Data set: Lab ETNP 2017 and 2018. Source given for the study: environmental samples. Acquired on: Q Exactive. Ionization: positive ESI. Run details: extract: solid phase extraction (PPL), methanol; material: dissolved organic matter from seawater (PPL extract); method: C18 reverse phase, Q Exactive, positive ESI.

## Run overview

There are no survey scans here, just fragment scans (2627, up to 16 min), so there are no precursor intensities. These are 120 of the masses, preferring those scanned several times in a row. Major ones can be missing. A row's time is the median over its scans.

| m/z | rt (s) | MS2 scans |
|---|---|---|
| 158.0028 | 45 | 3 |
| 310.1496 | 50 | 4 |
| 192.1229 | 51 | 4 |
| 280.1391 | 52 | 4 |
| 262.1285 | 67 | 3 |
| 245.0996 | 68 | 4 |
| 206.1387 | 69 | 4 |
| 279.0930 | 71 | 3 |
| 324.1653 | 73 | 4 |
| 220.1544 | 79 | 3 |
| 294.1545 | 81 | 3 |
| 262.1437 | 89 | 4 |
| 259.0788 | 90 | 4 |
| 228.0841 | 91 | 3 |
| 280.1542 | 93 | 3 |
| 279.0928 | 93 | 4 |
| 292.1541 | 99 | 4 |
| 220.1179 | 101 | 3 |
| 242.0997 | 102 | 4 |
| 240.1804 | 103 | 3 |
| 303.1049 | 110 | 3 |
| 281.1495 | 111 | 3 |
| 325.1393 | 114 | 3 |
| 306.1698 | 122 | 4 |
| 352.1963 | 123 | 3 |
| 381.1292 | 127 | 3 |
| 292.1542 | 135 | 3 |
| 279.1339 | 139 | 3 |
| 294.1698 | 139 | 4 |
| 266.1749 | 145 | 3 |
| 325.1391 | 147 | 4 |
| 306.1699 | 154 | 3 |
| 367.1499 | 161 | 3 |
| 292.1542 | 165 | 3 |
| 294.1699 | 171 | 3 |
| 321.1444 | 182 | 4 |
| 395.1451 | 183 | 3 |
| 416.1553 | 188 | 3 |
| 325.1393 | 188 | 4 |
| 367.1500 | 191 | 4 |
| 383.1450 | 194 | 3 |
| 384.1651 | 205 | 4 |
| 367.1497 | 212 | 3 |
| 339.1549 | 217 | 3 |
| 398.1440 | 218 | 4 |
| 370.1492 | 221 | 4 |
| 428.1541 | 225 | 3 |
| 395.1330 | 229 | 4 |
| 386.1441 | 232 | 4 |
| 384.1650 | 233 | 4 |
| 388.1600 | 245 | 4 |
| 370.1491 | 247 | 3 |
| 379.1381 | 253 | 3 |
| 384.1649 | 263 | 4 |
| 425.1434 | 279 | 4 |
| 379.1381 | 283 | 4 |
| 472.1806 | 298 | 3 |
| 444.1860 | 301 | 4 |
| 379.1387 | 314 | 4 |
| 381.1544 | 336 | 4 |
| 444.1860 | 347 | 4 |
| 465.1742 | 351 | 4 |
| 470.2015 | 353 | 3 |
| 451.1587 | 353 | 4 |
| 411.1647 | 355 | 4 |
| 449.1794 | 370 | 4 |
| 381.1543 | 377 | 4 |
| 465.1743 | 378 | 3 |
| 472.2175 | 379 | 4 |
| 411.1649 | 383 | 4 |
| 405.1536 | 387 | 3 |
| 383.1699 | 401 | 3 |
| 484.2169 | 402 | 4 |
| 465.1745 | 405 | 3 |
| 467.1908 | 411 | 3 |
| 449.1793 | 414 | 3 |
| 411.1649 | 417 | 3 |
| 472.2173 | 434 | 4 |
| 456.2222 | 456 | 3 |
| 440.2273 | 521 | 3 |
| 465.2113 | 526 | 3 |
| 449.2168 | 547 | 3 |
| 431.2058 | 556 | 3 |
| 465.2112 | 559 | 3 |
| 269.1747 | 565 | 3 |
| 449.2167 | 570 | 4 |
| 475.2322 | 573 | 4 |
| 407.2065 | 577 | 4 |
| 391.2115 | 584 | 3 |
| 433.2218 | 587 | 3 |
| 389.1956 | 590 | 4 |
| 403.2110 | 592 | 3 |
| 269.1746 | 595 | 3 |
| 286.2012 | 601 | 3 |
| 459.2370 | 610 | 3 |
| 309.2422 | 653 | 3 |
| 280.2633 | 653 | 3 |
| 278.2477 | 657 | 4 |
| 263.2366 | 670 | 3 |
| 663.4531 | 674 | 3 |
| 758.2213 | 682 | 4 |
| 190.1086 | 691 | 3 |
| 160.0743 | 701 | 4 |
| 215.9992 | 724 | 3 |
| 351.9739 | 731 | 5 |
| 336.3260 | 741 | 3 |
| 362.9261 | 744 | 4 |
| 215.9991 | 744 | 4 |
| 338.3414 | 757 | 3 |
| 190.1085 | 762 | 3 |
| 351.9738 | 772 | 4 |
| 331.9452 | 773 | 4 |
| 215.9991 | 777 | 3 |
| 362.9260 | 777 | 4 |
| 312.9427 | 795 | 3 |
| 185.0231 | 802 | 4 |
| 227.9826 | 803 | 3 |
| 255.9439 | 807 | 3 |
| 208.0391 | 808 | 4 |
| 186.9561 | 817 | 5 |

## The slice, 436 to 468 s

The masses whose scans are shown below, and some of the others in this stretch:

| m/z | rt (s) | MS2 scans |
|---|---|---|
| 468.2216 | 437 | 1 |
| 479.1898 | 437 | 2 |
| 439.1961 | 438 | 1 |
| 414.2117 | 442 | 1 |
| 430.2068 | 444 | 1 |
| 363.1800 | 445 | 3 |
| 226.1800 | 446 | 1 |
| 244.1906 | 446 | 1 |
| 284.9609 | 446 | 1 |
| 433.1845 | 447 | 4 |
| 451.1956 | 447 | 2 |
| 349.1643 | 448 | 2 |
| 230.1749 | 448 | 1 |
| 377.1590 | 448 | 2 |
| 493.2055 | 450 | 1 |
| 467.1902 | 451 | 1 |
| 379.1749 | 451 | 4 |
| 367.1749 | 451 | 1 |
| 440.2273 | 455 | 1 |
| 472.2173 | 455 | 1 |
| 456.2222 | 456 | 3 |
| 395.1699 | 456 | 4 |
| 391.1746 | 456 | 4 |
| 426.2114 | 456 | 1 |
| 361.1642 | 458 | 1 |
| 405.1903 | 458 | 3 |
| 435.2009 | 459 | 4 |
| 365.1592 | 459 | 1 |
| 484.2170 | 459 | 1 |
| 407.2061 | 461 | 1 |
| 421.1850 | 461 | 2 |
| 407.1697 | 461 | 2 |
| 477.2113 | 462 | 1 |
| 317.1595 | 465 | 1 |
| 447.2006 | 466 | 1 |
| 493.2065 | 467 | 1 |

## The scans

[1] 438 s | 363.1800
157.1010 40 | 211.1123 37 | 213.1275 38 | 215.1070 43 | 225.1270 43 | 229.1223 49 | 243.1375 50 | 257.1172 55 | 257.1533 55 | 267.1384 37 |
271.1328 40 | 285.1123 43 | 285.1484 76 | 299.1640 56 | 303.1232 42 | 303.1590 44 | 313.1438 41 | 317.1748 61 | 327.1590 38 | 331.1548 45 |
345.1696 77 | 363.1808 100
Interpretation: The ion is C20H27O6+. This scan alone may not settle the call. Estimated probability 0.98.
Fragment ions: 363.1808 = C20H27O6+ precursor; 345.1696 = C20H25O5+; 331.1548 = C19H23O5+; 327.1590 = C20H23O4+; 317.1748 = C19H25O4+; 313.1438 = C19H21O4+; 303.1590 = C18H23O4+; 303.1232 = C17H19O5+; 299.1640 = C19H23O3+; 285.1484 = C18H21O3+; 285.1123 = C17H17O4+; 271.1328 = C17H19O3+; 267.1384 = C18H19O2+; 257.1533 = C17H21O2+; 257.1172 = C16H17O3+; 243.1375 = C16H19O2+; 229.1223 = C15H17O2+; 225.1270 = C16H17O+; 215.1070 = C14H15O2+; 213.1275 = C15H17O+; 211.1123 = C15H15O+; 157.1010 = C12H13+

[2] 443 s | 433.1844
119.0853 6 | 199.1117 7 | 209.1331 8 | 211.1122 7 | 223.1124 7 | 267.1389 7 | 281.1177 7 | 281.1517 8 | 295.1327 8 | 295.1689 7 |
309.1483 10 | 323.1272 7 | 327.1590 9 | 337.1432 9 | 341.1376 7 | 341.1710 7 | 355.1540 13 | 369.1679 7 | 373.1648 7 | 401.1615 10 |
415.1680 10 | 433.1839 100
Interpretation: [M+H]+ of C23H28O8; best candidate, uncertain: Salvinorin A, COC(=O)C1CC(OC(C)=O)C(=O)C2C1(C)CCC1C(=O)OC(c3ccoc3)CC12C. This scan alone may not settle the call. Estimated probability 0.55.
Fragment ions: 433.1839 = C23H29O8+ precursor; 373.1648 = C21H25O6+; 355.1540 = C21H23O5+; 341.1376 = C20H21O5+; 337.1432 = C21H21O4+; 327.1590 = C20H23O4+; 323.1272 = C20H19O4+; 309.1483 = C20H21O3+; 295.1689 = C20H23O2+; 295.1327 = C19H19O3+; 281.1177 = C18H17O3+; 267.1389 = C18H19O2+; 223.1124 = C16H15O+; 211.1122 = C15H15O+; 209.1331 = C16H17+; 199.1117 = C14H15O+; 119.0853 = C9H11+
Ranked candidates for C23H28O8 [M+H]+: 0.55 Salvinorin A, COC(=O)C1CC(OC(C)=O)C(=O)C2C1(C)CCC1C(=O)OC(c3ccoc3)CC12C; 0.08 COC(=O)C1=CCC23CCC(C(C)(C=CC=C(C)C(=O)O)OC2=O)C3(C(=O)OC)CC1; 0.03 COC(=O)C1c2ccoc2CC2C1C(OC(C)=O)C1OC3CC(C)(C)C1(O3)C2(C)C=O; 0.34 something else

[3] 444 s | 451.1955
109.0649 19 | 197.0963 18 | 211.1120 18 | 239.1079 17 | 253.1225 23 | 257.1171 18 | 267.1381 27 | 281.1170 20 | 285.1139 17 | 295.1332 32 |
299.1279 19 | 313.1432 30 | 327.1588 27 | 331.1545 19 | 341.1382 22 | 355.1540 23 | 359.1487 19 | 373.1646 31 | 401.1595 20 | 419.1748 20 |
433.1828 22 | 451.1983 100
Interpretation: C23H31O9+; most likely C23H30O9 as [M+H]+. No structure assigned. Estimated probability 0.83.
Fragment ions: 451.1983 = C23H31O9+ precursor; 401.1595 = C22H25O7+; 373.1646 = C21H25O6+; 359.1487 = C20H23O6+; 355.1540 = C21H23O5+; 341.1382 = C20H21O5+; 331.1545 = C19H23O5+; 327.1588 = C20H23O4+; 313.1432 = C19H21O4+; 299.1279 = C18H19O4+; 267.1381 = C18H19O2+; 257.1171 = C16H17O3+; 253.1225 = C17H17O2+; 211.1120 = C15H15O+; 197.0963 = C14H13O+; 109.0649 = C7H9O+

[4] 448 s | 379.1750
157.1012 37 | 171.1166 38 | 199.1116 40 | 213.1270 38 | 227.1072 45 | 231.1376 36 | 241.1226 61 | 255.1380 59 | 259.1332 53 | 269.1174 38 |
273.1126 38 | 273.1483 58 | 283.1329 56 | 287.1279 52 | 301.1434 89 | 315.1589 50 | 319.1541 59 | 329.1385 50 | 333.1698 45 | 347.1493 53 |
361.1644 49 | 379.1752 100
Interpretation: The ion is C20H27O7+. Estimated probability 1.00.
Fragment ions: 379.1752 = C20H27O7+ precursor; 361.1644 = C20H25O6+; 347.1493 = C19H23O6+; 333.1698 = C19H25O5+; 329.1385 = C19H21O5+; 319.1541 = C18H23O5+; 315.1589 = C19H23O4+; 301.1434 = C18H21O4+; 287.1279 = C17H19O4+; 283.1329 = C18H19O3+; 273.1483 = C17H21O3+; 273.1126 = C16H17O4+; 269.1174 = C17H17O3+; 259.1332 = C16H19O3+; 255.1380 = C17H19O2+; 241.1226 = C16H17O2+; 231.1376 = C15H19O2+; 227.1072 = C15H15O2+; 213.1270 = C15H17O+; 199.1116 = C14H15O+; 171.1166 = C13H15+; 157.1012 = C12H13+

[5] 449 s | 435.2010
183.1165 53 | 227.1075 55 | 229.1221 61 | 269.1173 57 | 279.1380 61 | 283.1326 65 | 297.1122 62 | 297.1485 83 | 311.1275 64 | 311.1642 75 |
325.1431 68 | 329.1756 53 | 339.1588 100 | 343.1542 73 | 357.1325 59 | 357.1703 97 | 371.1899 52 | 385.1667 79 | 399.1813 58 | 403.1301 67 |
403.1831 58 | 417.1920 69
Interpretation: The ion is C23H31O8+. Estimated probability 0.99.
Fragment ions: 417.1920 = C23H29O7+; 399.1813 = C23H27O6+; 357.1703 = C21H25O5+; 357.1325 = C20H21O6+; 343.1542 = C20H23O5+; 339.1588 = C21H23O4+; 329.1756 = C20H25O4+; 325.1431 = C20H21O4+; 311.1642 = C20H23O3+; 297.1485 = C19H21O3+; 283.1326 = C18H19O3+; 269.1173 = C17H17O3+; 229.1221 = C15H17O2+; 227.1075 = C15H15O2+; 183.1165 = C14H15+

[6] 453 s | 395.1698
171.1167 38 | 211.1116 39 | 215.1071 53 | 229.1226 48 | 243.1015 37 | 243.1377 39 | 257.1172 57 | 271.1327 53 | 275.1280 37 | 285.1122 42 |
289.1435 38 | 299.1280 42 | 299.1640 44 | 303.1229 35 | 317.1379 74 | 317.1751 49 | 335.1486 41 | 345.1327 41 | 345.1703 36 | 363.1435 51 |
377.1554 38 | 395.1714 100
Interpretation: The ion is C20H27O8+. Estimated probability 1.00.
Fragment ions: 395.1714 = C20H27O8+ precursor; 363.1435 = C19H23O7+; 345.1327 = C19H21O6+; 335.1486 = C18H23O6+; 317.1751 = C19H25O4+; 317.1379 = C18H21O5+; 303.1229 = C17H19O5+; 299.1640 = C19H23O3+; 299.1280 = C18H19O4+; 289.1435 = C17H21O4+; 285.1122 = C17H17O4+; 275.1280 = C16H19O4+; 271.1327 = C17H19O3+; 257.1172 = C16H17O3+; 243.1377 = C16H19O2+; 243.1015 = C15H15O3+; 229.1226 = C15H17O2+; 215.1071 = C14H15O2+; 211.1116 = C15H15O+; 171.1167 = C13H15+

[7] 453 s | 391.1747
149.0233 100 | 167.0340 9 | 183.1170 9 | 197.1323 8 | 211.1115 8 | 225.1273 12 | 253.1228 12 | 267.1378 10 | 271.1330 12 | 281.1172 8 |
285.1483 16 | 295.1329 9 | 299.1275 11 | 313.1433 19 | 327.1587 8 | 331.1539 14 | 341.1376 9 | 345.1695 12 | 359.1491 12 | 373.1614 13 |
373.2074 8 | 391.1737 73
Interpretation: The ion is C21H27O7+. Estimated probability 1.00.
Fragment ions: 391.1737 = C21H27O7+ precursor; 359.1491 = C20H23O6+; 345.1695 = C20H25O5+; 341.1376 = C20H21O5+; 331.1539 = C19H23O5+; 327.1587 = C20H23O4+; 313.1433 = C19H21O4+; 299.1275 = C18H19O4+; 295.1329 = C19H19O3+; 285.1483 = C18H21O3+; 281.1172 = C18H17O3+; 271.1330 = C17H19O3+; 267.1378 = C18H19O2+; 253.1228 = C17H17O2+; 225.1273 = C16H17O+; 211.1115 = C15H15O+; 197.1323 = C15H17+; 183.1170 = C14H15+; 167.0340 = C8H7O4+; 149.0233 = C8H5O3+

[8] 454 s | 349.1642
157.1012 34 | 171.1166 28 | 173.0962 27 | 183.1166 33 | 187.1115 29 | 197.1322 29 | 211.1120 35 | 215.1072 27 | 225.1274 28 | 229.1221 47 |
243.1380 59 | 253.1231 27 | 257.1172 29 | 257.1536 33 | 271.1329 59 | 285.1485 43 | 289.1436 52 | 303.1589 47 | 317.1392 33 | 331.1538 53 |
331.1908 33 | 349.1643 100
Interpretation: The ion is C19H25O6+. Estimated probability 1.00.
Fragment ions: 349.1643 = C19H25O6+ precursor; 331.1538 = C19H23O5+; 317.1392 = C18H21O5+; 303.1589 = C18H23O4+; 289.1436 = C17H21O4+; 285.1485 = C18H21O3+; 271.1329 = C17H19O3+; 257.1536 = C17H21O2+; 257.1172 = C16H17O3+; 253.1231 = C17H17O2+; 243.1380 = C16H19O2+; 229.1221 = C15H17O2+; 225.1274 = C16H17O+; 215.1072 = C14H15O2+; 211.1120 = C15H15O+; 197.1322 = C15H17+; 187.1115 = C13H15O+; 183.1166 = C14H15+; 173.0962 = C12H13O+; 171.1166 = C13H15+; 157.1012 = C12H13+

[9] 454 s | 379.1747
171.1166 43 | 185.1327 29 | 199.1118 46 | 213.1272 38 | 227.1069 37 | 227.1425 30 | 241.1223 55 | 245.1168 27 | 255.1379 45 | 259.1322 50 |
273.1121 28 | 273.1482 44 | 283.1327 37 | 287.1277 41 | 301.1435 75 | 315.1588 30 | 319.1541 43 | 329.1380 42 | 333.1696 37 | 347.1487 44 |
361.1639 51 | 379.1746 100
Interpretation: The ion is C20H27O7+. Estimated probability 1.00.
Fragment ions: 379.1746 = C20H27O7+ precursor; 361.1639 = C20H25O6+; 347.1487 = C19H23O6+; 333.1696 = C19H25O5+; 329.1380 = C19H21O5+; 319.1541 = C18H23O5+; 315.1588 = C19H23O4+; 301.1435 = C18H21O4+; 287.1277 = C17H19O4+; 283.1327 = C18H19O3+; 273.1482 = C17H21O3+; 273.1121 = C16H17O4+; 259.1322 = C16H19O3+; 255.1379 = C17H19O2+; 245.1168 = C15H17O3+; 241.1223 = C16H17O2+; 227.1425 = C16H19O+; 227.1069 = C15H15O2+; 213.1272 = C15H17O+; 199.1118 = C14H15O+; 185.1327 = C14H17+; 171.1166 = C13H15+

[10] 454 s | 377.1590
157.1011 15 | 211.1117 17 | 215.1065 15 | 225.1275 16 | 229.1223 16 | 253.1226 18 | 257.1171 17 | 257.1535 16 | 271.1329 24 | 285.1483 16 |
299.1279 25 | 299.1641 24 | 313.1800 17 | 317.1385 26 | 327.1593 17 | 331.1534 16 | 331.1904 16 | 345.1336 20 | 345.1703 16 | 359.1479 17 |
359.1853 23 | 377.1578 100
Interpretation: The ion is C20H25O7+. May be an in-source fragment. Estimated probability 1.00.
Fragment ions: 377.1578 = C20H25O7+ precursor; 359.1479 = C20H23O6+; 345.1336 = C19H21O6+; 331.1534 = C19H23O5+; 317.1385 = C18H21O5+; 299.1641 = C19H23O3+; 299.1279 = C18H19O4+; 285.1483 = C18H21O3+; 271.1329 = C17H19O3+; 257.1535 = C17H21O2+; 257.1171 = C16H17O3+; 253.1226 = C17H17O2+; 229.1223 = C15H17O2+; 225.1275 = C16H17O+; 215.1065 = C14H15O2+; 211.1117 = C15H15O+; 157.1011 = C12H13+

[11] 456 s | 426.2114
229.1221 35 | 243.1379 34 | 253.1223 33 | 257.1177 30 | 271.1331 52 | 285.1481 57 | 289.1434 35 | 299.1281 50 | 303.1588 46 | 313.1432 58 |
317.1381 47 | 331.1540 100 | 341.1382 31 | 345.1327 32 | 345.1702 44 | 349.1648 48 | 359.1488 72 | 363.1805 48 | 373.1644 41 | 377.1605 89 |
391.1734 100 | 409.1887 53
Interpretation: C21H32NO8+; most likely C21H28O8 as [M+NH4]+. No structure assigned. Estimated probability 0.96.
Fragment ions: 377.1605 = C20H25O7+; 373.1644 = C21H25O6+; 363.1805 = C20H27O6+; 359.1488 = C20H23O6+; 349.1648 = C19H25O6+; 345.1702 = C20H25O5+; 345.1327 = C19H21O6+; 341.1382 = C20H21O5+; 331.1540 = C19H23O5+; 317.1381 = C18H21O5+; 313.1432 = C19H21O4+; 303.1588 = C18H23O4+; 299.1281 = C18H19O4+; 289.1434 = C17H21O4+; 285.1481 = C18H21O3+; 243.1379 = C16H19O2+; 229.1221 = C15H17O2+

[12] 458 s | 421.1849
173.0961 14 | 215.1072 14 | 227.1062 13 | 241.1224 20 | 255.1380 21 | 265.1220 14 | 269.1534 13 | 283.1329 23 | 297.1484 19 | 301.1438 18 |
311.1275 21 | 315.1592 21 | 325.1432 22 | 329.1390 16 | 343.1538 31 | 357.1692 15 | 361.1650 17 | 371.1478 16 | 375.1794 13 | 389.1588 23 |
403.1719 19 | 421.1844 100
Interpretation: The ion is C22H29O8+. Estimated probability 1.00.
Fragment ions: 421.1844 = C22H29O8+ precursor; 389.1588 = C21H25O7+; 375.1794 = C21H27O6+; 371.1478 = C21H23O6+; 361.1650 = C20H25O6+; 357.1692 = C21H25O5+; 343.1538 = C20H23O5+; 329.1390 = C19H21O5+; 325.1432 = C20H21O4+; 315.1592 = C19H23O4+; 311.1275 = C19H19O4+; 301.1438 = C18H21O4+; 297.1484 = C19H21O3+; 283.1329 = C18H19O3+; 269.1534 = C18H21O2+; 255.1380 = C17H19O2+; 241.1224 = C16H17O2+; 227.1062 = C15H15O2+; 215.1072 = C14H15O2+; 173.0961 = C12H13O+

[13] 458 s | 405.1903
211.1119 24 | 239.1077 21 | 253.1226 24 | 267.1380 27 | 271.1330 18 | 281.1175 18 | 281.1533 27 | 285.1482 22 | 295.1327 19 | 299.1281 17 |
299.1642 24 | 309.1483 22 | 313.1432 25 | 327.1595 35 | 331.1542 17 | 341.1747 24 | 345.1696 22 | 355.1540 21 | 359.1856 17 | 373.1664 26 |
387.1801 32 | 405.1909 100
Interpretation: C22H29O7+; most likely C22H28O7 as [M+H]+. No structure assigned. Estimated probability 0.86.
Fragment ions: 405.1909 = C22H29O7+ precursor; 387.1801 = C22H27O6+; 359.1856 = C21H27O5+; 355.1540 = C21H23O5+; 345.1696 = C20H25O5+; 341.1747 = C21H25O4+; 331.1542 = C19H23O5+; 327.1595 = C20H23O4+; 313.1432 = C19H21O4+; 309.1483 = C20H21O3+; 299.1642 = C19H23O3+; 299.1281 = C18H19O4+; 295.1327 = C19H19O3+; 285.1482 = C18H21O3+; 281.1533 = C19H21O2+; 271.1330 = C17H19O3+; 267.1380 = C18H19O2+; 253.1226 = C17H17O2+; 211.1119 = C15H15O+

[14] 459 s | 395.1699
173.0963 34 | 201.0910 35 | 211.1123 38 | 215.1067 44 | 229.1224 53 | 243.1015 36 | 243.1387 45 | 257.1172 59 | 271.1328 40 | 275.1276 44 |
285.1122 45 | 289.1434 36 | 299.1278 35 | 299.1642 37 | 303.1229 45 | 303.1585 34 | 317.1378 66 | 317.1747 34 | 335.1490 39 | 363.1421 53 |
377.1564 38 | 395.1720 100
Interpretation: C20H27O8+; most likely C20H26O8 as [M+H]+. No structure assigned. Estimated probability 0.96.
Fragment ions: 395.1720 = C20H27O8+ precursor; 335.1490 = C18H23O6+; 317.1747 = C19H25O4+; 317.1378 = C18H21O5+; 303.1585 = C18H23O4+; 303.1229 = C17H19O5+; 299.1642 = C19H23O3+; 299.1278 = C18H19O4+; 289.1434 = C17H21O4+; 285.1122 = C17H17O4+; 275.1276 = C16H19O4+; 271.1328 = C17H19O3+; 257.1172 = C16H17O3+; 243.1387 = C16H19O2+; 243.1015 = C15H15O3+; 229.1224 = C15H17O2+; 215.1067 = C14H15O2+; 211.1123 = C15H15O+; 201.0910 = C13H13O2+; 173.0963 = C12H13O+

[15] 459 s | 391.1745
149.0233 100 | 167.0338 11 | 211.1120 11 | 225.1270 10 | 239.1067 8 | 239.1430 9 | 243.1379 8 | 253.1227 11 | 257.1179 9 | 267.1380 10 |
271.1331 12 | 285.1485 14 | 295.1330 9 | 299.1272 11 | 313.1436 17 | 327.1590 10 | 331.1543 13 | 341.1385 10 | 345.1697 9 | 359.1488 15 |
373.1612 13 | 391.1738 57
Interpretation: The ion is C21H27O7+. Estimated probability 1.00.
Fragment ions: 391.1738 = C21H27O7+ precursor; 359.1488 = C20H23O6+; 345.1697 = C20H25O5+; 341.1385 = C20H21O5+; 331.1543 = C19H23O5+; 327.1590 = C20H23O4+; 313.1436 = C19H21O4+; 299.1272 = C18H19O4+; 295.1330 = C19H19O3+; 285.1485 = C18H21O3+; 271.1331 = C17H19O3+; 267.1380 = C18H19O2+; 257.1179 = C16H17O3+; 253.1227 = C17H17O2+; 243.1379 = C16H19O2+; 239.1430 = C17H19O+; 239.1067 = C16H15O2+; 225.1270 = C16H17O+; 211.1120 = C15H15O+; 167.0338 = C8H7O4+; 149.0233 = C8H5O3+

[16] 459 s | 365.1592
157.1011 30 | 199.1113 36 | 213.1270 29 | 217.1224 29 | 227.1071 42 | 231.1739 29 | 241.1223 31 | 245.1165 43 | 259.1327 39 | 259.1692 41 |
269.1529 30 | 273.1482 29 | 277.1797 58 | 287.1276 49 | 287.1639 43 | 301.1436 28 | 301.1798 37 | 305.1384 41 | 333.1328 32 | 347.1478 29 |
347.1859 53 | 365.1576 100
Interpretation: The ion is C19H25O7+. Estimated probability 1.00.
Fragment ions: 365.1576 = C19H25O7+ precursor; 333.1328 = C18H21O6+; 305.1384 = C17H21O5+; 301.1436 = C18H21O4+; 287.1639 = C18H23O3+; 287.1276 = C17H19O4+; 277.1797 = C17H25O3+; 273.1482 = C17H21O3+; 269.1529 = C18H21O2+; 259.1692 = C17H23O2+; 259.1327 = C16H19O3+; 245.1165 = C15H17O3+; 241.1223 = C16H17O2+; 231.1739 = C16H23O+; 227.1071 = C15H15O2+; 217.1224 = C14H17O2+; 213.1270 = C15H17O+; 199.1113 = C14H15O+; 157.1011 = C12H13+

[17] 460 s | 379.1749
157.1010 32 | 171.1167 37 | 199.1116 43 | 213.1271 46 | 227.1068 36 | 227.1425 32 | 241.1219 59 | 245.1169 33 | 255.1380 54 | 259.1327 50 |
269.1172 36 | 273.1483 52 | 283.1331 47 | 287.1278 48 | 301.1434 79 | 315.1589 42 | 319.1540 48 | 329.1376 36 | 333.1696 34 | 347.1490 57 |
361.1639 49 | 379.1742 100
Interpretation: The ion is C20H27O7+. Estimated probability 1.00.
Fragment ions: 379.1742 = C20H27O7+ precursor; 361.1639 = C20H25O6+; 347.1490 = C19H23O6+; 333.1696 = C19H25O5+; 329.1376 = C19H21O5+; 319.1540 = C18H23O5+; 315.1589 = C19H23O4+; 301.1434 = C18H21O4+; 287.1278 = C17H19O4+; 283.1331 = C18H19O3+; 273.1483 = C17H21O3+; 269.1172 = C17H17O3+; 259.1327 = C16H19O3+; 255.1380 = C17H19O2+; 245.1169 = C15H17O3+; 241.1219 = C16H17O2+; 227.1425 = C16H19O+; 227.1068 = C15H15O2+; 213.1271 = C15H17O+; 199.1116 = C14H15O+; 171.1167 = C13H15+; 157.1010 = C12H13+

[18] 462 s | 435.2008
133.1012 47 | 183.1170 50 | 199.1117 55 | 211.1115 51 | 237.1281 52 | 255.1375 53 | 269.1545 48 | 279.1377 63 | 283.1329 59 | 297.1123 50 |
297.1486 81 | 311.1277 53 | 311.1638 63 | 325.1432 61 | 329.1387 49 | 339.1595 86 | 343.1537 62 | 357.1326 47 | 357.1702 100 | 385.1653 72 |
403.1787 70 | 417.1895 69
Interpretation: C23H31O8+; most likely C23H30O8 as [M+H]+. No structure assigned. Estimated probability 0.94. Likely class: Prenol lipids.
Fragment ions: 417.1895 = C23H29O7+; 385.1653 = C22H25O6+; 357.1702 = C21H25O5+; 357.1326 = C20H21O6+; 343.1537 = C20H23O5+; 339.1595 = C21H23O4+; 329.1387 = C19H21O5+; 325.1432 = C20H21O4+; 311.1638 = C20H23O3+; 297.1486 = C19H21O3+; 283.1329 = C18H19O3+; 269.1545 = C18H21O2+; 255.1375 = C17H19O2+; 237.1281 = C17H17O+; 211.1115 = C15H15O+; 199.1117 = C14H15O+; 183.1170 = C14H15+; 133.1012 = C10H13+

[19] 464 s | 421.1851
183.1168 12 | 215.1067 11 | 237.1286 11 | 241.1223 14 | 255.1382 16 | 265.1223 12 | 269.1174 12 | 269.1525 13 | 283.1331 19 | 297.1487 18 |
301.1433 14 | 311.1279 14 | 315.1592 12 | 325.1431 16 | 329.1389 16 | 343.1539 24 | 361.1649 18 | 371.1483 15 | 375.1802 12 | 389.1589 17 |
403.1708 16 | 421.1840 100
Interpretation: The ion is C22H29O8+. Estimated probability 1.00.
Fragment ions: 421.1840 = C22H29O8+ precursor; 389.1589 = C21H25O7+; 375.1802 = C21H27O6+; 371.1483 = C21H23O6+; 361.1649 = C20H25O6+; 343.1539 = C20H23O5+; 329.1389 = C19H21O5+; 325.1431 = C20H21O4+; 315.1592 = C19H23O4+; 311.1279 = C19H19O4+; 301.1433 = C18H21O4+; 297.1487 = C19H21O3+; 283.1331 = C18H19O3+; 269.1174 = C17H17O3+; 255.1382 = C17H19O2+; 241.1223 = C16H17O2+; 215.1067 = C14H15O2+; 183.1168 = C14H15+

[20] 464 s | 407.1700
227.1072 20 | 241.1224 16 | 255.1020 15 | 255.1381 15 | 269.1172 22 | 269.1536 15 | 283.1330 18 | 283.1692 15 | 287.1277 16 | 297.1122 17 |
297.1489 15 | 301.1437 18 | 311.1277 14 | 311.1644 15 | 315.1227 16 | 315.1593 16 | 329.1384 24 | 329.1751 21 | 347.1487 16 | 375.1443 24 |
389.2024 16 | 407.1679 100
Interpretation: The ion is C21H27O8+. Estimated probability 1.00.
Fragment ions: 407.1679 = C21H27O8+ precursor; 375.1443 = C20H23O7+; 347.1487 = C19H23O6+; 329.1751 = C20H25O4+; 329.1384 = C19H21O5+; 315.1593 = C19H23O4+; 315.1227 = C18H19O5+; 311.1644 = C20H23O3+; 311.1277 = C19H19O4+; 301.1437 = C18H21O4+; 297.1489 = C19H21O3+; 297.1122 = C18H17O4+; 287.1277 = C17H19O4+; 283.1692 = C19H23O2+; 283.1330 = C18H19O3+; 269.1536 = C18H21O2+; 269.1172 = C17H17O3+; 255.1381 = C17H19O2+; 255.1020 = C16H15O3+; 241.1224 = C16H17O2+; 227.1072 = C15H15O2+

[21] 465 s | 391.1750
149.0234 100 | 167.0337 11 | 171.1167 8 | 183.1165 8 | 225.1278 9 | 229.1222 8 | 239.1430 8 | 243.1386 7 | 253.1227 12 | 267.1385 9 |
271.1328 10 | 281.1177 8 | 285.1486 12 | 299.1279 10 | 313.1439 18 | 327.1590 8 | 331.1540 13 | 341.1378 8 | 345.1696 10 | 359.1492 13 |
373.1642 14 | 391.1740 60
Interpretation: The ion is C21H27O7+. Estimated probability 1.00.
Fragment ions: 391.1740 = C21H27O7+ precursor; 373.1642 = C21H25O6+; 359.1492 = C20H23O6+; 345.1696 = C20H25O5+; 341.1378 = C20H21O5+; 331.1540 = C19H23O5+; 327.1590 = C20H23O4+; 313.1439 = C19H21O4+; 299.1279 = C18H19O4+; 285.1486 = C18H21O3+; 281.1177 = C18H17O3+; 271.1328 = C17H19O3+; 267.1385 = C18H19O2+; 253.1227 = C17H17O2+; 243.1386 = C16H19O2+; 239.1430 = C17H19O+; 229.1222 = C15H17O2+; 225.1278 = C16H17O+; 183.1165 = C14H15+; 171.1167 = C13H15+; 167.0337 = C8H7O4+; 149.0234 = C8H5O3+

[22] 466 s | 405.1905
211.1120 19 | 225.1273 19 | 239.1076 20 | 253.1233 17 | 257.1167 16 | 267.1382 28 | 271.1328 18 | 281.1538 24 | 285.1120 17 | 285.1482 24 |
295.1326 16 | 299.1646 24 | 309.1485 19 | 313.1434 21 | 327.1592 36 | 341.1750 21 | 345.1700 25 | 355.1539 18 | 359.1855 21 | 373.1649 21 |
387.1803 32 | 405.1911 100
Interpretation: C22H29O7+; most likely C22H28O7 as [M+H]+. No structure assigned. Estimated probability 0.86.
Fragment ions: 405.1911 = C22H29O7+ precursor; 387.1803 = C22H27O6+; 373.1649 = C21H25O6+; 359.1855 = C21H27O5+; 355.1539 = C21H23O5+; 345.1700 = C20H25O5+; 341.1750 = C21H25O4+; 327.1592 = C20H23O4+; 313.1434 = C19H21O4+; 309.1485 = C20H21O3+; 299.1646 = C19H23O3+; 295.1326 = C19H19O3+; 285.1482 = C18H21O3+; 285.1120 = C17H17O4+; 281.1538 = C19H21O2+; 271.1328 = C17H19O3+; 267.1382 = C18H19O2+; 257.1167 = C16H17O3+; 253.1233 = C17H17O2+; 239.1076 = C16H15O2+; 225.1273 = C16H17O+; 211.1120 = C15H15O+

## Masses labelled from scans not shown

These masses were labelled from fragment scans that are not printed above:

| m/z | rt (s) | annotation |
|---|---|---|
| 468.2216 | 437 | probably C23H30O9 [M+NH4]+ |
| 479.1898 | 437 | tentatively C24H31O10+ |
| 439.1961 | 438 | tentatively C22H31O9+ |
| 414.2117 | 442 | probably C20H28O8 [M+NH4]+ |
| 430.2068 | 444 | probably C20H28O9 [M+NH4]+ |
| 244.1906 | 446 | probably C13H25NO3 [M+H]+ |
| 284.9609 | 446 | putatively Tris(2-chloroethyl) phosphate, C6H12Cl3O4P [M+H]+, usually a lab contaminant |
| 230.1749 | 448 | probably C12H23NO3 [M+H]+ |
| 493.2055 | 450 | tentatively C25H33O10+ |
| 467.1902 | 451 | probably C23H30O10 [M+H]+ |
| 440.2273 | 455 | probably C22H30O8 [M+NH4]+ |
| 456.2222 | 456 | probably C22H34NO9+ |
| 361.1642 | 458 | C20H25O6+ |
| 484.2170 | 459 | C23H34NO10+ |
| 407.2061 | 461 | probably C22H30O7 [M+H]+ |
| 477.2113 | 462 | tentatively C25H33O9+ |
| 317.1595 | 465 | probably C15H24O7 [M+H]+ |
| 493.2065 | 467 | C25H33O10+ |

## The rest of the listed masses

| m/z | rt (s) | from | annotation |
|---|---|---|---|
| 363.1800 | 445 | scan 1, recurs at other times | probably C20H27O6+ (perhaps background, or a peak's tail) |
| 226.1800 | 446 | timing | probably [M+H-H2O]+ of the molecule that gives 244.1906 (C13H25NO3) |
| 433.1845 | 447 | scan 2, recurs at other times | tentatively Salvinorin A, C23H28O8 [M+H]+ (perhaps background, or a peak's tail) |
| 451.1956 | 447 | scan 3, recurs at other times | probably C23H30O9 [M+H]+ (perhaps background, or a peak's tail) |
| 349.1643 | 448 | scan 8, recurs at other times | C19H25O6+ (perhaps background, or a peak's tail) |
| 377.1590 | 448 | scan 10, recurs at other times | C20H25O7+ (perhaps background, or a peak's tail) |
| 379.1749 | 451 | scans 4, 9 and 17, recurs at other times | C20H27O7+ (perhaps background, or a peak's tail) |
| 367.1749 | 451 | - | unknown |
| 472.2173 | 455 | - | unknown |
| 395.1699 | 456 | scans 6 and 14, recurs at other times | probably C20H26O8 [M+H]+ (perhaps background, or a peak's tail) |
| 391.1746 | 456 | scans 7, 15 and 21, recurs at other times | C21H27O7+ (perhaps background, or a peak's tail) |
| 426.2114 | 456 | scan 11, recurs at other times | probably C21H28O8 [M+NH4]+ (perhaps background, or a peak's tail) |
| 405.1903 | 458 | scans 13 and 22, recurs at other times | probably C22H28O7 [M+H]+ (perhaps background, or a peak's tail) |
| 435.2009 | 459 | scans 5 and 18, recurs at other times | probably C23H30O8 [M+H]+ (perhaps background, or a peak's tail) |
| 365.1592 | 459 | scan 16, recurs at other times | C19H25O7+ (perhaps background, or a peak's tail) |
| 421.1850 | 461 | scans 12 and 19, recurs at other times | C22H29O8+ (perhaps background, or a peak's tail) |
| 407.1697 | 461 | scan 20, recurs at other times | C21H27O8+ (perhaps background, or a peak's tail) |
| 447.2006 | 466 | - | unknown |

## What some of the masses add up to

- At 446 s, 2 masses probably come from one molecule, C13H25NO3: 244.1906 [M+H]+ and 226.1800 [M+H-H2O]+.